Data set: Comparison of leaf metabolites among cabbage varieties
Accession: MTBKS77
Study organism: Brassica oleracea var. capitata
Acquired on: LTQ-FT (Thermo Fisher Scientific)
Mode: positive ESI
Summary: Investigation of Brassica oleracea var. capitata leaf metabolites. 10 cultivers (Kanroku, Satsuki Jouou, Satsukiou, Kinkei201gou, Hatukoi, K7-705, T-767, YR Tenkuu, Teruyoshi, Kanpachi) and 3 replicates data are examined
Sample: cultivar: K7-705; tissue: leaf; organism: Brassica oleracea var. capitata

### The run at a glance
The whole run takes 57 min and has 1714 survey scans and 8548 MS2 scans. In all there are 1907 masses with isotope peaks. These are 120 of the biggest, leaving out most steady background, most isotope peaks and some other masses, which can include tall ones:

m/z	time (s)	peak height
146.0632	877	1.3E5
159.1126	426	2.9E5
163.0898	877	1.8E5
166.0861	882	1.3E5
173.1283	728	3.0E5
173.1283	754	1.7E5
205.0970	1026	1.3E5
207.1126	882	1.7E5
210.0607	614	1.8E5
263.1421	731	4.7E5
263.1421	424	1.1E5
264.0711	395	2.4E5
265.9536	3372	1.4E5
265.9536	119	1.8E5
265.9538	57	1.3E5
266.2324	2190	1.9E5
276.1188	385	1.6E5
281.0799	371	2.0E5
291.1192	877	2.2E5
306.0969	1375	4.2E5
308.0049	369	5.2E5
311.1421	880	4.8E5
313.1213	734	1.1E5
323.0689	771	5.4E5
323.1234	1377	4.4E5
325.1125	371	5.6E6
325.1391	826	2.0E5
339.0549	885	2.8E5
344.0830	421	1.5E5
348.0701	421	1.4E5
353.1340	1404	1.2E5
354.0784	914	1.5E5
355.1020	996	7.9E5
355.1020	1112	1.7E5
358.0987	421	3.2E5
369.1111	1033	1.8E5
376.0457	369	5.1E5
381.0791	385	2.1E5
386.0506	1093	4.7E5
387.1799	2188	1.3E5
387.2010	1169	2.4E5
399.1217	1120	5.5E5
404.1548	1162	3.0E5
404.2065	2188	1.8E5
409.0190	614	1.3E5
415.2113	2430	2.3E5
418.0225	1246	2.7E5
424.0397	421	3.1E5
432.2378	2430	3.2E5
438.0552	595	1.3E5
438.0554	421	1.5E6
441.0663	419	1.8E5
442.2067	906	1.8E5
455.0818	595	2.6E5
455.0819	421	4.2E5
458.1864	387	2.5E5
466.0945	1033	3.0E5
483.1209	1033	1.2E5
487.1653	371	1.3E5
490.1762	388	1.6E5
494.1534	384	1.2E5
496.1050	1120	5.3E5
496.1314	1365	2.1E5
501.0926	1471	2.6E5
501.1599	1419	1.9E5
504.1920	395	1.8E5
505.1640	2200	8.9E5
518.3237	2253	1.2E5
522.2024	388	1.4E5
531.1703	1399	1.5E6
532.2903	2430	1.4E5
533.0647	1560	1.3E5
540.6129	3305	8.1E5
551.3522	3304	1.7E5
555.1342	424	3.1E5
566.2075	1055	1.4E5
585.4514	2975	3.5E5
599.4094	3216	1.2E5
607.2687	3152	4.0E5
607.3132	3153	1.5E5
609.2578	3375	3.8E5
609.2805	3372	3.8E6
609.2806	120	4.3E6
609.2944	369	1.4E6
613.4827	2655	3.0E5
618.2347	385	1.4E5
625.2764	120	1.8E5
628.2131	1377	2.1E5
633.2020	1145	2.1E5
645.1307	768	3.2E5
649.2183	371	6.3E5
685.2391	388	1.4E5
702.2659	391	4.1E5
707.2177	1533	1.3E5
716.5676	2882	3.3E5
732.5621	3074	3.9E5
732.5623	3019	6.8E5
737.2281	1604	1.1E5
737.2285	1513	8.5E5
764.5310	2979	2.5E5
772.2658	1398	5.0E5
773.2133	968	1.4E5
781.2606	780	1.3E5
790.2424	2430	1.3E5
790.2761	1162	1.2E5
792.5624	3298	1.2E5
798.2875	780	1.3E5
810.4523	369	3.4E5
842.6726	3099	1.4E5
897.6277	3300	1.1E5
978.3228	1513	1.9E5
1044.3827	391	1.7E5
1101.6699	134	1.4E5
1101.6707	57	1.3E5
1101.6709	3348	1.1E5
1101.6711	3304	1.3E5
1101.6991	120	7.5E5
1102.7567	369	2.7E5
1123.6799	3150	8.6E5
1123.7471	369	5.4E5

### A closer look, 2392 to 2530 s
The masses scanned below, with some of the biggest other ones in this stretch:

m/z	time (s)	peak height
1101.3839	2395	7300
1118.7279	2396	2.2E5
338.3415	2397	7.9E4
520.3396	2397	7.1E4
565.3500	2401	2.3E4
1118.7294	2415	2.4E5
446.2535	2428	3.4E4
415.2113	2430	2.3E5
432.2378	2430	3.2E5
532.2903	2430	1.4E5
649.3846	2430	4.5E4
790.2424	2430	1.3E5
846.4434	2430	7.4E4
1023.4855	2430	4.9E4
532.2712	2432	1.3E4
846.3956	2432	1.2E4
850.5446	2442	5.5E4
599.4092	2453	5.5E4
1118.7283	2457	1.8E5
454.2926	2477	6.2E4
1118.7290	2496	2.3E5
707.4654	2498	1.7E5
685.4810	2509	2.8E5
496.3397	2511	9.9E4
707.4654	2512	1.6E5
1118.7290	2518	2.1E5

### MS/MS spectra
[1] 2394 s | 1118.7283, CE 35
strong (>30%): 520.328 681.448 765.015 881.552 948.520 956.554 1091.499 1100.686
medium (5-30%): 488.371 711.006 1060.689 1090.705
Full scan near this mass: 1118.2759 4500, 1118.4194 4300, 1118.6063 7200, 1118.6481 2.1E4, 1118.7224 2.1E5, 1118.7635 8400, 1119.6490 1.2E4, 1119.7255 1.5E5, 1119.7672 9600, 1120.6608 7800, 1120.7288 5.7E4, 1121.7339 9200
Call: Ion formula probably C60H96N9O11+. Another ion of the same compound would help confirm this.
Annotated peaks: 948.520 = C48H70N9O11+

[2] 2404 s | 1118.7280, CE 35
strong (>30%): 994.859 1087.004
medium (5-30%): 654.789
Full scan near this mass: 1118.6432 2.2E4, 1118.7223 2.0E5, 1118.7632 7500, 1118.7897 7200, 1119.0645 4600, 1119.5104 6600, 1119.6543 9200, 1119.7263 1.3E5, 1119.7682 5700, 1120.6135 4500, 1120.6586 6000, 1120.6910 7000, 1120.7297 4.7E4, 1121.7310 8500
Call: Ion formula probably C60H96N9O11+. Another ion of the same compound would help confirm this. Some main peaks are unassigned, so the spectrum may be mixed.

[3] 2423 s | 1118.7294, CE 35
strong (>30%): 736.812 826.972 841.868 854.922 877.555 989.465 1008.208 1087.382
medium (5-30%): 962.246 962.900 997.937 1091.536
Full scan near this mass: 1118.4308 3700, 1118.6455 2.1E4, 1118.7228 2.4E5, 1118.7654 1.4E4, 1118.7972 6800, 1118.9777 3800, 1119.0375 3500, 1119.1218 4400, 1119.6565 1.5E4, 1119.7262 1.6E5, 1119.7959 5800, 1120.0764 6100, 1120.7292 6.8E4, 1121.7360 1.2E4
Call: Ion formula probably C60H96N9O11+. Another ion of the same compound would help confirm this. Some main peaks are unassigned, so the spectrum may be mixed.

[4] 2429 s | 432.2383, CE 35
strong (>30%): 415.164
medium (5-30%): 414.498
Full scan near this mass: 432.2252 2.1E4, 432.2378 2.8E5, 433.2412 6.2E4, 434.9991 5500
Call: Ion formula probably C24H34NO6+. A better scan would help confirm this. Some main peaks are unassigned, so the spectrum may be mixed.

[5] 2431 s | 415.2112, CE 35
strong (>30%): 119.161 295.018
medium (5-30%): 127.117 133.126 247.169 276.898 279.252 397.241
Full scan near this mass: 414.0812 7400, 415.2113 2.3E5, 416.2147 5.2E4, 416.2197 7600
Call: Ion formula probably C24H31O6+. Another ion of the same compound would help confirm this. Some main peaks are unassigned, so the spectrum may be mixed.

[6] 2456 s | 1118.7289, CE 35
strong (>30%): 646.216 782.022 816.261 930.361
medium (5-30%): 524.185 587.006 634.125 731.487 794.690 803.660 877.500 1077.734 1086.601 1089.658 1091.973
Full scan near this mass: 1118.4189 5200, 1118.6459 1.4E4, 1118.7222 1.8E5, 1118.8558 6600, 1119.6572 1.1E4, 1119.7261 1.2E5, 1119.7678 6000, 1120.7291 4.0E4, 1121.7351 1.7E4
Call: Ion formula probably C60H96N9O11+. Another ion of the same compound would help confirm this. Some main peaks are unassigned, so the spectrum may be mixed.

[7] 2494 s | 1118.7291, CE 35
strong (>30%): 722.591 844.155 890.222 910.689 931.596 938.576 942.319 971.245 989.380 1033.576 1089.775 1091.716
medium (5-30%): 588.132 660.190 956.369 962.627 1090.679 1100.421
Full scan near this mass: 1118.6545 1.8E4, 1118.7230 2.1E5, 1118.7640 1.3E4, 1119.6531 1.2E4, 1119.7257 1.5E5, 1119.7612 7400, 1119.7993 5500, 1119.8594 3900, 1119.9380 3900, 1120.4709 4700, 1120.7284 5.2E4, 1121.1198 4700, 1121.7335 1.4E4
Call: Ion formula probably C60H96N9O11+. Another ion of the same compound would help confirm this. Some main peaks are unassigned, so the spectrum may be mixed.

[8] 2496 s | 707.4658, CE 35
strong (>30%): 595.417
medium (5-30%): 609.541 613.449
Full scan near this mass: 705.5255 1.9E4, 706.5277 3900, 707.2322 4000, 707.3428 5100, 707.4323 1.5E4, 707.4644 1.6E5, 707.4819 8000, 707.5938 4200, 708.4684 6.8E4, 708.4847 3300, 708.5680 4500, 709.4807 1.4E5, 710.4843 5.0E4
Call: Ion formula probably C38H69NaO8P+. Another ion of the same compound would help confirm this.

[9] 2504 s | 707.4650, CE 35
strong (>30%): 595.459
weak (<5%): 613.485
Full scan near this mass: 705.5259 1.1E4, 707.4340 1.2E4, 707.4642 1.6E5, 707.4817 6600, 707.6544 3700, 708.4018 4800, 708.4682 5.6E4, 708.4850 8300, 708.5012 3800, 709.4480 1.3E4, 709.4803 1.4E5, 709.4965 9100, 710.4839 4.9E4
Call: Ion formula probably C38H69NaO8P+. Another ion of the same compound would help confirm this.

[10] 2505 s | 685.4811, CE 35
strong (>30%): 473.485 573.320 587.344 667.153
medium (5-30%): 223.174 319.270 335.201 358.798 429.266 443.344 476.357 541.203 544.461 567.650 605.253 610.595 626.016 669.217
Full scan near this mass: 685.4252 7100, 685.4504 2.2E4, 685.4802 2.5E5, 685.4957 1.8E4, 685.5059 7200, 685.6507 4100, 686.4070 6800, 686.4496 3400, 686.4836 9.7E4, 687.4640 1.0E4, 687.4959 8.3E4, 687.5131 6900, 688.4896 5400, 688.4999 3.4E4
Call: Ion formula probably C38H70O8P+. A better scan would help confirm this. Some main peaks are unassigned, so the spectrum may be mixed.

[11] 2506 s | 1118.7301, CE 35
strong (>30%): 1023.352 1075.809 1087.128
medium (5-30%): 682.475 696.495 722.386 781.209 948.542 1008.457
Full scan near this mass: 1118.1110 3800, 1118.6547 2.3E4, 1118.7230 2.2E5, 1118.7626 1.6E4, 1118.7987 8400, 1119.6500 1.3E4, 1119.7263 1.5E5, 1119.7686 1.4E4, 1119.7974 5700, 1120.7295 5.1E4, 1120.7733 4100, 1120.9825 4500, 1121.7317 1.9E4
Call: Ion formula probably C60H96N9O11+. Another ion of the same compound would help confirm this. Some main peaks are unassigned, so the spectrum may be mixed.

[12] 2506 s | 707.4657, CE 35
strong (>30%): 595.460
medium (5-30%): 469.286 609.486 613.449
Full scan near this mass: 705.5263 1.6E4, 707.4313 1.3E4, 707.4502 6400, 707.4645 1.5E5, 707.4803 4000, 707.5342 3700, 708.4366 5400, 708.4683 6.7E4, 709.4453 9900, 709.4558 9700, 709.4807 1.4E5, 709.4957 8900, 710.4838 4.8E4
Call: Tentatively the lipid PA 35:3 (C38H69O8P, [M+Na]+). Another ion of the same compound would help confirm this.
Annotated peaks: 609.486 = C38H66NaO4+ loss of H3PO4

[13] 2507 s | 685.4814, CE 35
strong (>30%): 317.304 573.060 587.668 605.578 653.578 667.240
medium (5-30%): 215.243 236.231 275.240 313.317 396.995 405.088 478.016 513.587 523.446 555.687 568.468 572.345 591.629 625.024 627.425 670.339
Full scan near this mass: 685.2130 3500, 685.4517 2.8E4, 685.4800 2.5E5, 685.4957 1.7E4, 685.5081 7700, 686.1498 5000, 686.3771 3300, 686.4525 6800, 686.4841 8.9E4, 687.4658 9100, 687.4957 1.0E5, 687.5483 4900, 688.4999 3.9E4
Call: Ion formula probably C38H70O8P+. A better scan would help confirm this. Some main peaks are unassigned, so the spectrum may be mixed.

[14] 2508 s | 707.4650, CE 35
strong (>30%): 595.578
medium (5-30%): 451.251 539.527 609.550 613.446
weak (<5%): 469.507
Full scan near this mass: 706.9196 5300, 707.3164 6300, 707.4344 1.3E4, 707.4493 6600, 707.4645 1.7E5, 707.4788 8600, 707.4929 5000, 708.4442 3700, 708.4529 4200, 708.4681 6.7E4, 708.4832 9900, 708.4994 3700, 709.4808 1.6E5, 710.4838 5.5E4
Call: Ion formula probably C38H69NaO8P+. Another ion of the same compound would help confirm this. Some main peaks are unassigned, so the spectrum may be mixed.

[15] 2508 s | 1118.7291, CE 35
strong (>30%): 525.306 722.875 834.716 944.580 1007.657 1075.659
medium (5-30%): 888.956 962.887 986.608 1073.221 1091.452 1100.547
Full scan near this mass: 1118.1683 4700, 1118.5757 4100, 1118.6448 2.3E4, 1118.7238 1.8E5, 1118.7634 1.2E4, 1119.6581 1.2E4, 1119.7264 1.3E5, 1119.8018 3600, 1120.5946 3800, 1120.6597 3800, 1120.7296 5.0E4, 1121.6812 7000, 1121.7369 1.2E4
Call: Ion formula probably C60H96N9O11+. Another ion of the same compound would help confirm this.

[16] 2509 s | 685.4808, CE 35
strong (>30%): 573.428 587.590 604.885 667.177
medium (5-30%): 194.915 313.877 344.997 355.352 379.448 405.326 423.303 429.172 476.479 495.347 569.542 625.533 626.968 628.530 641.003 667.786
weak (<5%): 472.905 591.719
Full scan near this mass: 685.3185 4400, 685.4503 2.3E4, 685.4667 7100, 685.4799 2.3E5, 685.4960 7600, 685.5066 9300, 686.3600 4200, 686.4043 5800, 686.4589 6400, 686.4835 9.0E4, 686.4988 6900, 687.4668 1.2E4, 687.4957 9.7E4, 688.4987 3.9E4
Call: Ion formula probably C38H70O8P+. A better scan would help confirm this. Some main peaks are unassigned, so the spectrum may be mixed.

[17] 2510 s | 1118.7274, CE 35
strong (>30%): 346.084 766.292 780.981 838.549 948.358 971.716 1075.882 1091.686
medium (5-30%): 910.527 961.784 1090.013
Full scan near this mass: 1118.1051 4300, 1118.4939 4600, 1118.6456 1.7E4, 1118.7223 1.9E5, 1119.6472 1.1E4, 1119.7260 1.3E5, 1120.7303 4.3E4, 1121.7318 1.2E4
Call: Ion formula probably C60H96N9O11+. Another ion of the same compound would help confirm this. Some main peaks are unassigned, so the spectrum may be mixed.

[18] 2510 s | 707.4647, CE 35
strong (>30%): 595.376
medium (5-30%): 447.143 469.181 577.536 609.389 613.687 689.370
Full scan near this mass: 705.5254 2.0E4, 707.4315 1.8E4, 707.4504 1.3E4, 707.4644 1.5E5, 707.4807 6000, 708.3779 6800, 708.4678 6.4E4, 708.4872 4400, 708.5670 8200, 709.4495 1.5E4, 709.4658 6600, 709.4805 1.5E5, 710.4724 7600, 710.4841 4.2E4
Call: Tentatively the lipid PA 35:3 (C38H69O8P, [M+Na]+). Another ion of the same compound would help confirm this.

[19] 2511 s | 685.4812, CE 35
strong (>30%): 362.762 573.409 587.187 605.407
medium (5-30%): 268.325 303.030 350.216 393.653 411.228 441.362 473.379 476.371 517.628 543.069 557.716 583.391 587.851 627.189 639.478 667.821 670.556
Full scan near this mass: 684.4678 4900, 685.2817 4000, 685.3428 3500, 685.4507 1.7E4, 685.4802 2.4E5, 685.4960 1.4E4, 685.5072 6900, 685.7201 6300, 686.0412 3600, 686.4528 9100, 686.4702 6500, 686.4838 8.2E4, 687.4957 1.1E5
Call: Ion formula probably C38H70O8P+. A better scan would help confirm this. Some main peaks are unassigned, so the spectrum may be mixed.

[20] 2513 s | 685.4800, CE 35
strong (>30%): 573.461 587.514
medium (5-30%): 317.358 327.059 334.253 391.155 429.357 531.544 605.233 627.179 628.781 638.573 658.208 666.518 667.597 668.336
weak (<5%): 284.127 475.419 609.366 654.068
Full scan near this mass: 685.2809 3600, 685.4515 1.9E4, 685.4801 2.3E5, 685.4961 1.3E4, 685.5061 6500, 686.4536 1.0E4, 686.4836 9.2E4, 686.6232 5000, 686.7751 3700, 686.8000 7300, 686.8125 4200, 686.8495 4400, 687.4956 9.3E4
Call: Ion formula probably C38H70O8P+. A better scan would help confirm this. Some main peaks are unassigned, so the spectrum may be mixed.

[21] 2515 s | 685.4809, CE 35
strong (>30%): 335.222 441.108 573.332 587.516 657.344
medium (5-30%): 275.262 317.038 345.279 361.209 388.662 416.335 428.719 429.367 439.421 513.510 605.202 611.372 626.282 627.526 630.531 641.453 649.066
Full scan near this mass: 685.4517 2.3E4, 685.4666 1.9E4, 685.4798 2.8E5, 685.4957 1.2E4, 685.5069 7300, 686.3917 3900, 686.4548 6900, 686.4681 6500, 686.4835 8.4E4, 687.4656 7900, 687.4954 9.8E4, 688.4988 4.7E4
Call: Ion formula probably C38H70O8P+. A better scan would help confirm this. Some main peaks are unassigned, so the spectrum may be mixed.

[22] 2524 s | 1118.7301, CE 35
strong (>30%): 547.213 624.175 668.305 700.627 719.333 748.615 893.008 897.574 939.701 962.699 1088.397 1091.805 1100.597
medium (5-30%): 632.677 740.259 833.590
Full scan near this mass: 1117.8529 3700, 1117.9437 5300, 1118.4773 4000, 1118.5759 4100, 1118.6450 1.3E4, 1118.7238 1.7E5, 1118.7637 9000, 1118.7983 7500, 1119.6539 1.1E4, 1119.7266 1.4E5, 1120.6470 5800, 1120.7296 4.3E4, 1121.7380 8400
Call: Ion formula probably C60H96N9O11+. Another ion of the same compound would help confirm this.
Annotated peaks: 624.175 = C26H26N9O10+

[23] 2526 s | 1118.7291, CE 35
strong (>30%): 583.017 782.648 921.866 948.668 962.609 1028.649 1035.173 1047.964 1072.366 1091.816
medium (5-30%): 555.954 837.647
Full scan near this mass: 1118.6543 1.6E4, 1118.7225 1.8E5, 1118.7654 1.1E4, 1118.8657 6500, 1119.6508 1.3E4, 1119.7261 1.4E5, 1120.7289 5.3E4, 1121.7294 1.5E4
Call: Ion formula probably C60H96N9O11+. Another ion of the same compound would help confirm this. Some main peaks are unassigned, so the spectrum may be mixed.

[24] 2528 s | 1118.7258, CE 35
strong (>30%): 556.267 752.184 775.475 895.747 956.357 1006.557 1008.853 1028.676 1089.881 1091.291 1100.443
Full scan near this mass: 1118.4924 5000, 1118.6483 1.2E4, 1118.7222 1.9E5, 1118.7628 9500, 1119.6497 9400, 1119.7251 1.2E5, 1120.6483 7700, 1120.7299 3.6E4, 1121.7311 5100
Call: Ion formula probably C60H96N9O11+. Another ion of the same compound would help confirm this. Some main peaks are unassigned, so the spectrum may be mixed.

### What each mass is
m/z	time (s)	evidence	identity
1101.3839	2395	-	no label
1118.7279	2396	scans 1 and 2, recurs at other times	tentatively C60H96N9O11+ (perhaps background, or a peak's tail)
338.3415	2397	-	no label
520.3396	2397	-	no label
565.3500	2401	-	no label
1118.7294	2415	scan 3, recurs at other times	tentatively C60H96N9O11+ (the spectrum may be mixed) (perhaps background, or a peak's tail)
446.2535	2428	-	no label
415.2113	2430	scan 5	tentatively C24H31O6+ (the spectrum may be mixed)
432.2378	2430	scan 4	tentatively C24H34NO6+ (the spectrum may be mixed)
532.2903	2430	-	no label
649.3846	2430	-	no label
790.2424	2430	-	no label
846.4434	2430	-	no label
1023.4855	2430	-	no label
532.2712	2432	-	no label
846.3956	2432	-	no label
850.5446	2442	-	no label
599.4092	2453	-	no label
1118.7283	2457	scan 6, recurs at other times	tentatively C60H96N9O11+ (the spectrum may be mixed) (perhaps background, or a peak's tail)
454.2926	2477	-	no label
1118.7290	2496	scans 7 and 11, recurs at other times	tentatively C60H96N9O11+ (the spectrum may be mixed) (perhaps background, or a peak's tail)
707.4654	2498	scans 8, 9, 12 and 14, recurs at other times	tentatively PA 35:3, C38H69O8P [M+Na]+ (perhaps background, or a peak's tail)
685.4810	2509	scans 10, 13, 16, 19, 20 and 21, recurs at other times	tentatively C38H70O8P+ (the spectrum may be mixed) (perhaps background, or a peak's tail)
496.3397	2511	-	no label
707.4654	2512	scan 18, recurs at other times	tentatively PA 35:3, C38H69O8P [M+Na]+ (perhaps background, or a peak's tail)
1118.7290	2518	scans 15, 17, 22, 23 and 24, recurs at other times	tentatively C60H96N9O11+ (perhaps background, or a peak's tail)